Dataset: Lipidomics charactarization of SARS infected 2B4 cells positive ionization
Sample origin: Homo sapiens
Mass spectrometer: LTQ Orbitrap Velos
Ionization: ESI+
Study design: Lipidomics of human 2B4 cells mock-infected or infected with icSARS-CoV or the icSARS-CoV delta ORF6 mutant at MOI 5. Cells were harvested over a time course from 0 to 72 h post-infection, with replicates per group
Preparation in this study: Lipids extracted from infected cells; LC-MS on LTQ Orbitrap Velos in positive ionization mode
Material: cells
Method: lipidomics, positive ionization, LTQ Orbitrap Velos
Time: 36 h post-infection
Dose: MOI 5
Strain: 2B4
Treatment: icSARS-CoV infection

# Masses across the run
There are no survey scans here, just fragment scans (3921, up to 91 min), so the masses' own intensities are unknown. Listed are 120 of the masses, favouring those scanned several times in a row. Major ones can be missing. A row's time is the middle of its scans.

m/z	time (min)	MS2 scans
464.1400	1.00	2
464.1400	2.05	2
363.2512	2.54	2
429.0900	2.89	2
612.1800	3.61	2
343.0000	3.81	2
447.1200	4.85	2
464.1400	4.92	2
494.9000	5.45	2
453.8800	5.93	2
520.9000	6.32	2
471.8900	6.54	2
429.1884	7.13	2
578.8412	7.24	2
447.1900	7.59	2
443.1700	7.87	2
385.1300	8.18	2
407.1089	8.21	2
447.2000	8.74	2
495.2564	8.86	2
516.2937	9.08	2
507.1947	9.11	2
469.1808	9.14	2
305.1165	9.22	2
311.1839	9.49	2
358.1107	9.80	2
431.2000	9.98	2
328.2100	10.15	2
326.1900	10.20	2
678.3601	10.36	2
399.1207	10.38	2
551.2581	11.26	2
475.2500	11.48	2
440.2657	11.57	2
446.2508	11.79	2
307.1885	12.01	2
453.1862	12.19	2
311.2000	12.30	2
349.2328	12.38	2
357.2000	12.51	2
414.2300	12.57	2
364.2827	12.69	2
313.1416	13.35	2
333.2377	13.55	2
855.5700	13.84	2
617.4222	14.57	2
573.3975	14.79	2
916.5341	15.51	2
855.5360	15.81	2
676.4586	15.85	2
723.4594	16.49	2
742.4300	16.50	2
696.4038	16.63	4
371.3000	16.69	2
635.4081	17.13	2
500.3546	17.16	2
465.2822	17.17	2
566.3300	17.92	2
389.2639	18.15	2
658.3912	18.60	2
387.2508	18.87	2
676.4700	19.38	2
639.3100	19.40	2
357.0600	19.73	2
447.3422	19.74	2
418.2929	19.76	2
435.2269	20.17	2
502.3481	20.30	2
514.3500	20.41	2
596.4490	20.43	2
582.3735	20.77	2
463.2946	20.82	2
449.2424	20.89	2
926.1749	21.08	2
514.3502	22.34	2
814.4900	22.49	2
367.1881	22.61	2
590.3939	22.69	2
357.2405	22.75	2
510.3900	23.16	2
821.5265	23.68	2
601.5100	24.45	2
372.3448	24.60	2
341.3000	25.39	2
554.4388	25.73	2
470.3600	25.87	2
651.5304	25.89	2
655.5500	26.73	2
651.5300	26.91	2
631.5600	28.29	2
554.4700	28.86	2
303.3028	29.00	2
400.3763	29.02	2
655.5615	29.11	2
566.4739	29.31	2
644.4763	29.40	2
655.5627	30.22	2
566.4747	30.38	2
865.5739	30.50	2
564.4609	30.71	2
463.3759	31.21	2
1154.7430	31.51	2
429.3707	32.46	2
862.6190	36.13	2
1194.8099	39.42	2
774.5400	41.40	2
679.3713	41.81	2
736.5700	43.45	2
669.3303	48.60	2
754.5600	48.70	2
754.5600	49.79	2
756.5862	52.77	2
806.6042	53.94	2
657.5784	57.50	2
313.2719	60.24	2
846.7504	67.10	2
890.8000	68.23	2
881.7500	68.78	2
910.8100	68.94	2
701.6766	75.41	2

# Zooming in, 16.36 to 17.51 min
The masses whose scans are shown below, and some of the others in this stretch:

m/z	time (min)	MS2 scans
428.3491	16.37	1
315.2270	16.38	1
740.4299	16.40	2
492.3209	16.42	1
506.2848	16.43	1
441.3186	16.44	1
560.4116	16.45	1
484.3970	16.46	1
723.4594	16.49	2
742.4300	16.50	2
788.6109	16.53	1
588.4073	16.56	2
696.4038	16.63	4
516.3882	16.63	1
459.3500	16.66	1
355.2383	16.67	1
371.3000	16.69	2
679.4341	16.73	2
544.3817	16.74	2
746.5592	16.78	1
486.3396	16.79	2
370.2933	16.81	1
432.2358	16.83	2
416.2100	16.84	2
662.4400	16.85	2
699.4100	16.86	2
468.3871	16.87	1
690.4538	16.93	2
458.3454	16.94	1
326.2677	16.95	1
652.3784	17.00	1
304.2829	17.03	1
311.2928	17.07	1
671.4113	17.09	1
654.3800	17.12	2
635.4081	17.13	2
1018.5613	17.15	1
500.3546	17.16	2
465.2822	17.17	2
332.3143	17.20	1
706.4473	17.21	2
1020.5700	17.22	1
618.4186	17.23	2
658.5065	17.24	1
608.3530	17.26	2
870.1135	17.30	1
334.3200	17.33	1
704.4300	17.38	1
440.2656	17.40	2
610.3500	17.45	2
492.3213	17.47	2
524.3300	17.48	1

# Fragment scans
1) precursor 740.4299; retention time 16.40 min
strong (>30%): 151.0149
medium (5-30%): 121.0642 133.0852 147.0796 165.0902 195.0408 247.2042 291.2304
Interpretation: By mass alone: 133.0852 C6H13O3+, 121.0642 C8H9O+. Candidate ion formulas, none certain: C35H67NO13P+, score 0.27. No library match.

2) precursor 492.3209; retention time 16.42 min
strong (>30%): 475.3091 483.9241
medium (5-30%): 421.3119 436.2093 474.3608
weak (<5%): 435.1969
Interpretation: Tentative composition C28H47NO4P+. This ion alone may not settle the call. Much of the strong signal is not assigned to this ion.

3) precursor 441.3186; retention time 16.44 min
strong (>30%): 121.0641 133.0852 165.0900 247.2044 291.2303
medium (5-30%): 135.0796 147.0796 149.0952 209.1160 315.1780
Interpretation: [M+H]+ of C25H44O6; a weak lead is CCCCCCCCCc1ccc(OCCOCCOCCOCCOCCO)cc1 or something close to it. Class: Phenol ethers.
Ranked candidates for C25H44O6 [M+H]+: CCCCCCCCCc1ccc(OCCOCCOCCOCCOCCO)cc1 0.11 | CCCCCCC(C)(C)c1ccc(OCCOCCOCCOCCOCCO)cc1 0.09 | CCC(C)CCC(CC)c1ccc(OCCOCCOCCOCCOCCO)cc1 0.04 | other 0.76
Peak assignments: 315.1780: C16H27O6+ | 291.2303: C19H31O2+ | 247.2044: C17H27O+ | 209.1160: C12H17O3+ | 165.0900: C10H13O2+ | 149.0952: C10H13O+ | 147.0796: C10H11O+ | 135.0796: C9H11O+ | 121.0641: C8H9O+

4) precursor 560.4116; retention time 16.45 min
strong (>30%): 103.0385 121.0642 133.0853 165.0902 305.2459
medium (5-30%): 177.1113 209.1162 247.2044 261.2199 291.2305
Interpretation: Tentative composition C30H58NO8+.
Ranked candidates for C30H54O8 [M+NH4]+: CCCCCCCCCCc1ccc(OCCOCCOCCOCCOCCOCCOCCO)cc1 (in silico) 0.07 | CCCCCCCC(C)(C)c1ccc(OCCOCCOCCOCCOCCOCCOCCO)cc1 (in silico) 0.03 | other 0.90
Peak assignments: 305.2459: C20H33O2+ | 291.2305: C19H31O2+ | 261.2199: C18H29O+ | 247.2044: C17H27O+ | 209.1162: C12H17O3+ | 165.0902: C10H13O2+ | 121.0642: C8H9O+ | 103.0385: C4H7O3+

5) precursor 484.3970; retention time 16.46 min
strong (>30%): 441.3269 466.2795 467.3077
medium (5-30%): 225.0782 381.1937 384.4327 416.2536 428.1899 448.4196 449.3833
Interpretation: Tentative composition C28H54NO5+. A better scan would help confirm this. Much of the strong signal is not assigned to this ion.

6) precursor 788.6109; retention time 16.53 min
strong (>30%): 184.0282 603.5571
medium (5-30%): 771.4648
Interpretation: Tentatively the lipid PC 36:1 (C44H86NO8P, [M+H]+). A better scan would help confirm this.
Peak assignments: 603.5571: C39H73NO3+• | 184.0282: C8H9O3P+•

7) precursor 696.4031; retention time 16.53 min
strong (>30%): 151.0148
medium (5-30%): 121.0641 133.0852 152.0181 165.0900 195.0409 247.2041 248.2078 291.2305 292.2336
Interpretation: By mass alone: 133.0852 C6H13O3+, 121.0641 C8H9O+. Formula: undetermined. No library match.

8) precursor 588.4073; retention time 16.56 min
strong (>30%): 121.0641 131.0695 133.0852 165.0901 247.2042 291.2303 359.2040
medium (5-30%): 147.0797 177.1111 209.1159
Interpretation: Ion C31H58NO9+, likely [M+NH4]+ of C31H54O9; structure open.
Ranked candidates for C31H54O9 [M+NH4]+: CCCCCCCCCc1ccc(OCCOCCOCCOCCOCCOCCOCCC(=O)OC)cc1 0.48 | CCCCCCCCCc1ccc(OCCOCCOCCOCCOCCOCCOCCCC(=O)O)cc1 0.15 | other 0.37
Peak assignments: 359.2040: C18H31O7+ | 291.2303: C19H31O2+ | 247.2042: C17H27O+ | 209.1159: C12H17O3+ | 165.0901: C10H13O2+ | 147.0797: C10H11O+ | 131.0695: C6H11O3+ | 121.0641: C8H9O+

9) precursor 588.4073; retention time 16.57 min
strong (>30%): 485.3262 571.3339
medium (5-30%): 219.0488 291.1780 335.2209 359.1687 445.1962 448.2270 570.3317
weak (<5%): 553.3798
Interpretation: Tentative composition C31H58NO9+. A better scan would help confirm this.

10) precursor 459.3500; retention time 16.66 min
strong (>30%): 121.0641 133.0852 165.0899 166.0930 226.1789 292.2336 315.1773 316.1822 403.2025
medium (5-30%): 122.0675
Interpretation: By mass alone: 133.0852 C6H13O3+, 121.0641 C8H9O+. Formula: undetermined. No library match.

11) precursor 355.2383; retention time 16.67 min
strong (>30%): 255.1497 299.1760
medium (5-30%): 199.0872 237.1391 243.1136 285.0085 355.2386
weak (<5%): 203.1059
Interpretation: Likely calcium adduct ion: CaC18H37NO3+.

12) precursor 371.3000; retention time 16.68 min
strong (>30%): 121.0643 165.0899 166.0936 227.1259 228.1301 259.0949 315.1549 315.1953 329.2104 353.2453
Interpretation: By mass alone: 121.0643 C8H9O+. Formula: undetermined. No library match.

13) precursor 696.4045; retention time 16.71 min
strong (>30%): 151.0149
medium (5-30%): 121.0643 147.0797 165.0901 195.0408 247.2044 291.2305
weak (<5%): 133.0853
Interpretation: Candidate ion formulas, none certain: C33H63NO12P+, score 0.54; C38H59NNaO9+, score 0.27. Assuming C33H63NO12P+: fragments: 291.2305 C19H31O2+, 247.2044 C17H27O+, 195.0408 C6H12O5P+, 165.0901 C10H13O2+, 151.0149 C4H8O4P+, 147.0797 C10H11O+, 133.0853 C6H13O3+, 121.0643 C8H9O+. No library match.

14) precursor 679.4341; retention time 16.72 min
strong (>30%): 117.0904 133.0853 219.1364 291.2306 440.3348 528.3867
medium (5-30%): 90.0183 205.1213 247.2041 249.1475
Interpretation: By mass alone: 133.0853 C6H13O3+, 117.0904 C6H13O2+. Candidate ion formulas, none certain: C33H63N2O12+, score 0.18. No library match.

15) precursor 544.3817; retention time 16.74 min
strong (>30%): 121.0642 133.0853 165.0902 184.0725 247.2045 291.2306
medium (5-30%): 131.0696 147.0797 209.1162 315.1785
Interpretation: Candidate ion formulas, none certain: C29H54NO8+, score 0.81. Assuming C29H54NO8+: fragments: 315.1785 C16H27O6+, 291.2306 C19H31O2+, 247.2045 C17H27O+, 209.1162 C12H17O3+, 165.0902 C10H13O2+, 147.0797 C10H11O+, 131.0696 C6H11O3+, 121.0642 C8H9O+. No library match.

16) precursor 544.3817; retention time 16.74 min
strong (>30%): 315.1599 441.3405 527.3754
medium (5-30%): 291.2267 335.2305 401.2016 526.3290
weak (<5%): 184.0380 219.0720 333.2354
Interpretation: Tentative composition C29H54NO8+. A better scan would help confirm this.

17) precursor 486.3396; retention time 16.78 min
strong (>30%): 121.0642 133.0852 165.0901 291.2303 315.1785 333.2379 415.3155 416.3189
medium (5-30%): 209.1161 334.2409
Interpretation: Ion C26H48NO7+, likely [M+NH4]+ of C26H44O7; structure open.
Ranked candidates for C26H44O7 [M+NH4]+: CCCCCCCCCc1ccc(OCCOCCOCCOCCOCCC(=O)O)cc1 0.48 | other 0.52
Peak assignments: 315.1785: C16H27O6+ | 291.2303: C19H31O2+ | 209.1161: C12H17O3+ | 165.0901: C10H13O2+ | 121.0642: C8H9O+

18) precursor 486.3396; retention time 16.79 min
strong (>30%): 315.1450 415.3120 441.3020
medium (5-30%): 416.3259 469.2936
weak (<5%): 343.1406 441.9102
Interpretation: Tentative composition C26H48NO7+. A better scan would help confirm this. Much of the strong signal is not assigned to this ion.

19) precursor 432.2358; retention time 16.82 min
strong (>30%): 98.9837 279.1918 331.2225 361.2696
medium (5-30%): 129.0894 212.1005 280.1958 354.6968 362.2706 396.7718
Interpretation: Tentative composition C24H34NO6+. A better scan would help confirm this.

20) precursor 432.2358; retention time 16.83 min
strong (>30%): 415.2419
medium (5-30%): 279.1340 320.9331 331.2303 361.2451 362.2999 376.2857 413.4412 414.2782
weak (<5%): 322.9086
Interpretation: Tentative composition C24H34NO6+. A better scan would help confirm this. Much of the strong signal is not assigned to this ion.

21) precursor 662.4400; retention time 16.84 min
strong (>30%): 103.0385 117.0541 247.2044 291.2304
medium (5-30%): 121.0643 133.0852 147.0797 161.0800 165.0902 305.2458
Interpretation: [M+NH4]+ of C34H60O11; a weak lead is CCCCCCCCCc1ccc(OCCOCCOCCOCCOCCOCCOCCOCCOCC(=O)OC)cc1 or something close to it. Class: Phenol ethers.
Ranked candidates for C34H60O11 [M+NH4]+: CCCCCCCCCc1ccc(OCCOCCOCCOCCOCCOCCOCCOCCOCC(=O)OC)cc1 0.41 | CCCCCCCCCc1ccc(OCCOCCOCCOCCOCCOCCOCCOCCOCCC(=O)O)cc1 0.17 | other 0.42
Peak assignments: 305.2458: C20H33O2+ | 291.2304: C19H31O2+ | 247.2044: C17H27O+ | 165.0902: C10H13O2+ | 161.0800: C7H13O4+ | 147.0797: C10H11O+ | 133.0852: C6H13O3+ | 121.0643: C8H9O+ | 117.0541: C5H9O3+ | 103.0385: C4H7O3+

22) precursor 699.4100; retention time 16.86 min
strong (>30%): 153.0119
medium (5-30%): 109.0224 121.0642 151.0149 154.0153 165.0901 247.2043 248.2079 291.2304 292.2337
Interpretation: By mass alone: 121.0642 C8H9O+. Formula: undetermined. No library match.

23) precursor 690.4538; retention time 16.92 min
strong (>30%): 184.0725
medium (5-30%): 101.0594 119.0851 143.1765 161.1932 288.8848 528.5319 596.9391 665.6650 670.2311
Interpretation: By mass alone: 119.0851 C9H11+, 101.0594 C5H9O2+. Candidate ion formulas, none certain: C39H64NO9+, score 0.10. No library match.

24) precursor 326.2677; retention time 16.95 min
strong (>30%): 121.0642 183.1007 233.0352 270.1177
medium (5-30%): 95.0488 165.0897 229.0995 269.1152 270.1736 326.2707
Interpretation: Tentative composition C19H36NO3+.
Ranked candidates for C19H32O3 [M+NH4]+: 2-[2-(4-nonylphenoxy)ethoxy]ethanol, CCCCCCCCCc1ccc(OCCOCCO)cc1 0.28 | other 0.72
Peak assignments: 326.2707: C19H36NO3+ precursor | 183.1007: C10H15O3+ | 165.0897: C10H13O2+ | 121.0642: C8H9O+ | 95.0488: C6H7O+

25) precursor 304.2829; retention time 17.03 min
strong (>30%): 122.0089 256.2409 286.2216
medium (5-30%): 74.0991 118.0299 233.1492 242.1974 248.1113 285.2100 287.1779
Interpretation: Ion formula C17H38NO3+; adduct and structure open. A better scan would help confirm this.

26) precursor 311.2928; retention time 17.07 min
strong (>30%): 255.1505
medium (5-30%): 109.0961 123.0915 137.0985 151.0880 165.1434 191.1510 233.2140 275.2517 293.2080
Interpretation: Tentative composition C20H39O2+. Much of the strong signal is not assigned to this ion.

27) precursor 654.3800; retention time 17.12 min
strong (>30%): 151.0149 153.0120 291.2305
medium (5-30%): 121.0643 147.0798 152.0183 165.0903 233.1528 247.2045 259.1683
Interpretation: By mass alone: 121.0643 C8H9O+. Formula: undetermined. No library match.

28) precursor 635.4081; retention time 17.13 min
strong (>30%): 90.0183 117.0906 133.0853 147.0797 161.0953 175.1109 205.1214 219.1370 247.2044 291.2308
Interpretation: By mass alone: 133.0853 C6H13O3+, 117.0906 C6H13O2+. Candidate ion formulas, none certain: C31H59N2O11+, score 0.37. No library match.

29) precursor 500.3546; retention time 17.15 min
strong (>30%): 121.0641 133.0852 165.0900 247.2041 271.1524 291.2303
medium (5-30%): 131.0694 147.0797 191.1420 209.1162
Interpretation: [M+NH4]+ of C27H46O7; a weak lead is CCCCCCCCCc1ccc(OCCOCCOCCOCCOCCC(=O)OC)cc1 or something close to it.
Ranked candidates for C27H46O7 [M+NH4]+: CCCCCCCCCc1ccc(OCCOCCOCCOCCOCCC(=O)OC)cc1 0.41 | CCCCCCCCCc1ccc(OCCOCCOCCOCCOCCCC(=O)O)cc1 0.04 | other 0.55
Peak assignments: 291.2303: C19H31O2+ | 271.1524: C14H23O5+ | 247.2041: C17H27O+ | 209.1162: C12H17O3+ | 191.1420: C13H19O+ | 165.0900: C10H13O2+ | 147.0797: C10H11O+ | 131.0694: C6H11O3+ | 121.0641: C8H9O+

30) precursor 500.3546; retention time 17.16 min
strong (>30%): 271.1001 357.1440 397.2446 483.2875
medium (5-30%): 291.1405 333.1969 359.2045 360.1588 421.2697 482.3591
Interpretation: Ion formula C27H50NO7+; adduct and structure open. A better scan would help confirm this. Much of the strong signal is not assigned to this ion.

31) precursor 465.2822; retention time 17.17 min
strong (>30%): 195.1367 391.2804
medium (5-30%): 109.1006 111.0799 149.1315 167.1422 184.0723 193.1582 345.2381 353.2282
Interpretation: By mass alone: 167.1422 C11H19O+, 149.1315 C11H17+, 111.0799 C7H11O+, 109.1006 C8H13+. Formula: undetermined. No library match.

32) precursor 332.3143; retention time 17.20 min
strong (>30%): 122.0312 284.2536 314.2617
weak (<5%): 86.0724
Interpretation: Ion formula C19H42NO3+; adduct and structure open. A better scan would help confirm this. Much of the strong signal is not assigned to this ion.

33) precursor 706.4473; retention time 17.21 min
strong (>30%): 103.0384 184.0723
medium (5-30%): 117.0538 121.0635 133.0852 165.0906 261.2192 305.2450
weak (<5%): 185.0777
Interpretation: By mass alone: 165.0906 C10H13O2+, 133.0852 C6H13O3+, 117.0538 C5H9O3+, 103.0384 C4H7O3+. Formula: undetermined. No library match.

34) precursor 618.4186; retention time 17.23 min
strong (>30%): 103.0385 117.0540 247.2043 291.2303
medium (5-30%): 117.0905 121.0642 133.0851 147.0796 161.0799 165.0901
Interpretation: [M+NH4]+ of C32H56O10; a weak lead is CCCCCCCCCc1ccc(OCCOCCOCCOCCOCCOCCOCCOCC(=O)OC)cc1 or something close to it.
Ranked candidates for C32H56O10 [M+NH4]+: CCCCCCCCCc1ccc(OCCOCCOCCOCCOCCOCCOCCOCC(=O)OC)cc1 0.35 | CCCCCCCCCc1ccc(OCCOCCOCCOCCOCCOCCOCCOCCC(=O)O)cc1 0.23 | other 0.42
Peak assignments: 291.2303: C19H31O2+ | 247.2043: C17H27O+ | 165.0901: C10H13O2+ | 161.0799: C7H13O4+ | 147.0796: C10H11O+ | 133.0851: C6H13O3+ | 121.0642: C8H9O+ | 117.0905: C6H13O2+ | 117.0540: C5H9O3+ | 103.0385: C4H7O3+

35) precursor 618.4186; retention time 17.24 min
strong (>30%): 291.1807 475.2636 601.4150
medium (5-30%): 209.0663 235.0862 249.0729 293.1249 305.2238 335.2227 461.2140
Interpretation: Tentative composition C32H60NO10+. A better scan would help confirm this.
Peak assignments: 601.4150: C32H59NO9+• | 335.2227: C23H29NO+• | 305.2238: C23H29+ | 291.1807: C17H25NO3+•

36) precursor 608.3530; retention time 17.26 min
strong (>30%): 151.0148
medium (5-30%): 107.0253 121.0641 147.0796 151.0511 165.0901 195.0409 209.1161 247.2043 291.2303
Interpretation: Candidate ion formulas, none certain: C29H55NO10P+, score 0.78. If right, neutral C29H54NO10P, [M+H]+. Assuming C29H55NO10P+: assigned ions: 291.2303 C19H31O2+, 247.2043 C17H27O+, 209.1161 C12H17O3+, 195.0409 C6H12O5P+, 165.0901 C10H13O2+, 151.0511 C5H12O3P+, 151.0148 C4H8O4P+, 147.0796 C10H11O+, 121.0641 C8H9O+. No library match.

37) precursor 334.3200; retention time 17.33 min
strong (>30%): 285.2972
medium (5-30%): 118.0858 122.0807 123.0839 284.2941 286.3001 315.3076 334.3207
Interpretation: By mass alone: 122.0807 C4H12NO3+, 118.0858 C5H12NO2+. Formula: undetermined. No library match.

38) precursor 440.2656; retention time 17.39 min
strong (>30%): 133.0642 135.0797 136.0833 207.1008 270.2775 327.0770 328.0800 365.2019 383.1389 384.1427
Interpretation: By mass alone: 135.0797 C9H11O+. Formula: undetermined. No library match.

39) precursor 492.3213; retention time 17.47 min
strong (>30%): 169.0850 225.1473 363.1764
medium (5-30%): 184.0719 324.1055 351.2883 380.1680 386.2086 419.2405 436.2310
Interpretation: Tentative composition C28H47NO4P+. A better scan would help confirm this.

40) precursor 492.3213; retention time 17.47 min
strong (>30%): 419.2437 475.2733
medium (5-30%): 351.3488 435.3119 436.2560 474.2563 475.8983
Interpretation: Tentative composition C28H47NO4P+. This ion alone may not settle the call. Much of the strong signal is not assigned to this ion.

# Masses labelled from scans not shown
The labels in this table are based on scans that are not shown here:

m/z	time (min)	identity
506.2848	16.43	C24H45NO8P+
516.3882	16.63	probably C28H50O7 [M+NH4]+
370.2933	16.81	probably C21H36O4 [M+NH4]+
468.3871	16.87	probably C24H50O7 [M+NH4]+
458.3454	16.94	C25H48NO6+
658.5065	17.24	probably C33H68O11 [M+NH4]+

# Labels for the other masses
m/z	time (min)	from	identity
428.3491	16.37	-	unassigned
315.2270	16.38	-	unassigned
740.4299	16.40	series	likely a PEG-type polymer or detergent, in a series with steps of C2H4O
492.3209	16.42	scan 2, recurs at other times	tentatively C28H47NO4P+ (the spectrum may be mixed) (perhaps background, or a peak's tail)
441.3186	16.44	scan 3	tentatively CCCCCCCCCc1ccc(OCCOCCOCCOCCOCCO)cc1 or an isomer, C25H44O6 [M+H]+, usually a lab contaminant
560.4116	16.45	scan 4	tentatively C30H58NO8+
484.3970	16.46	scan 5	tentatively C28H54NO5+ (the spectrum may be mixed)
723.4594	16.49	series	likely a PEG-type polymer or detergent, in a series with steps of C2H4O
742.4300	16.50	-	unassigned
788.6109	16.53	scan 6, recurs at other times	tentatively PC 36:1, C44H86NO8P [M+H]+ (perhaps background, or a peak's tail)
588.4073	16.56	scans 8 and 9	probably C31H54O9 [M+NH4]+
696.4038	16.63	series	likely a PEG-type polymer or detergent, in a series with steps of C2H4O
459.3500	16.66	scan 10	unassigned
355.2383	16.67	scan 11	probably a calcium adduct ion
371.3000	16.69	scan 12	unassigned
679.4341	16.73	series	likely a PEG-type polymer or detergent, in a series with steps of C2H4O
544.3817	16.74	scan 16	tentatively C29H54NO8+
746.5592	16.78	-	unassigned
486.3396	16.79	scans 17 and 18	probably C26H44O7 [M+NH4]+
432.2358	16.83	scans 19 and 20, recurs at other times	tentatively C24H34NO6+ (perhaps background, or a peak's tail)
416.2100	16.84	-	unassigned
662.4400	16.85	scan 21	tentatively CCCCCCCCCc1ccc(OCCOCCOCCOCCOCCOCCOCCOCCOCC(=O)OC)cc1 or an isomer, C34H60O11 [M+NH4]+, usually a lab contaminant
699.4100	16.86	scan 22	unassigned
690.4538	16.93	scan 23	unassigned
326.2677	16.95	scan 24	tentatively C19H36NO3+
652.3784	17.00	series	likely a PEG-type polymer or detergent, in a series with steps of C2H4O
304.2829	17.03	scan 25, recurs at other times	probably C17H38NO3+ (perhaps background, or a peak's tail)
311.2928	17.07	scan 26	tentatively C20H39O2+ (the spectrum may be mixed)
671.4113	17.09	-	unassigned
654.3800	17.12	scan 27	unassigned
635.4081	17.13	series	likely a PEG-type polymer or detergent, in a series with steps of C2H4O
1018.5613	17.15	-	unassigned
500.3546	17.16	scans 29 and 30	tentatively CCCCCCCCCc1ccc(OCCOCCOCCOCCOCCC(=O)OC)cc1 or an isomer, C27H46O7 [M+NH4]+, usually a lab contaminant
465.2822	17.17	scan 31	unassigned
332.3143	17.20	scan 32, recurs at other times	probably C19H42NO3+ (the spectrum may be mixed) (perhaps background, or a peak's tail)
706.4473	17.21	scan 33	unassigned
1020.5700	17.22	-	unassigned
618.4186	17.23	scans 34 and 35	tentatively CCCCCCCCCc1ccc(OCCOCCOCCOCCOCCOCCOCCOCC(=O)OC)cc1 or an isomer, C32H56O10 [M+NH4]+, usually a lab contaminant
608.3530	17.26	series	likely a PEG-type polymer or detergent, in a series with steps of C2H4O
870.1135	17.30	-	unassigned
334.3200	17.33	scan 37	unassigned
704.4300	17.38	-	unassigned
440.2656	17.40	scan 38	unassigned
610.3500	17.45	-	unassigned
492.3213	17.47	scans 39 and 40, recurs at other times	tentatively C28H47NO4P+ (perhaps background, or a peak's tail)
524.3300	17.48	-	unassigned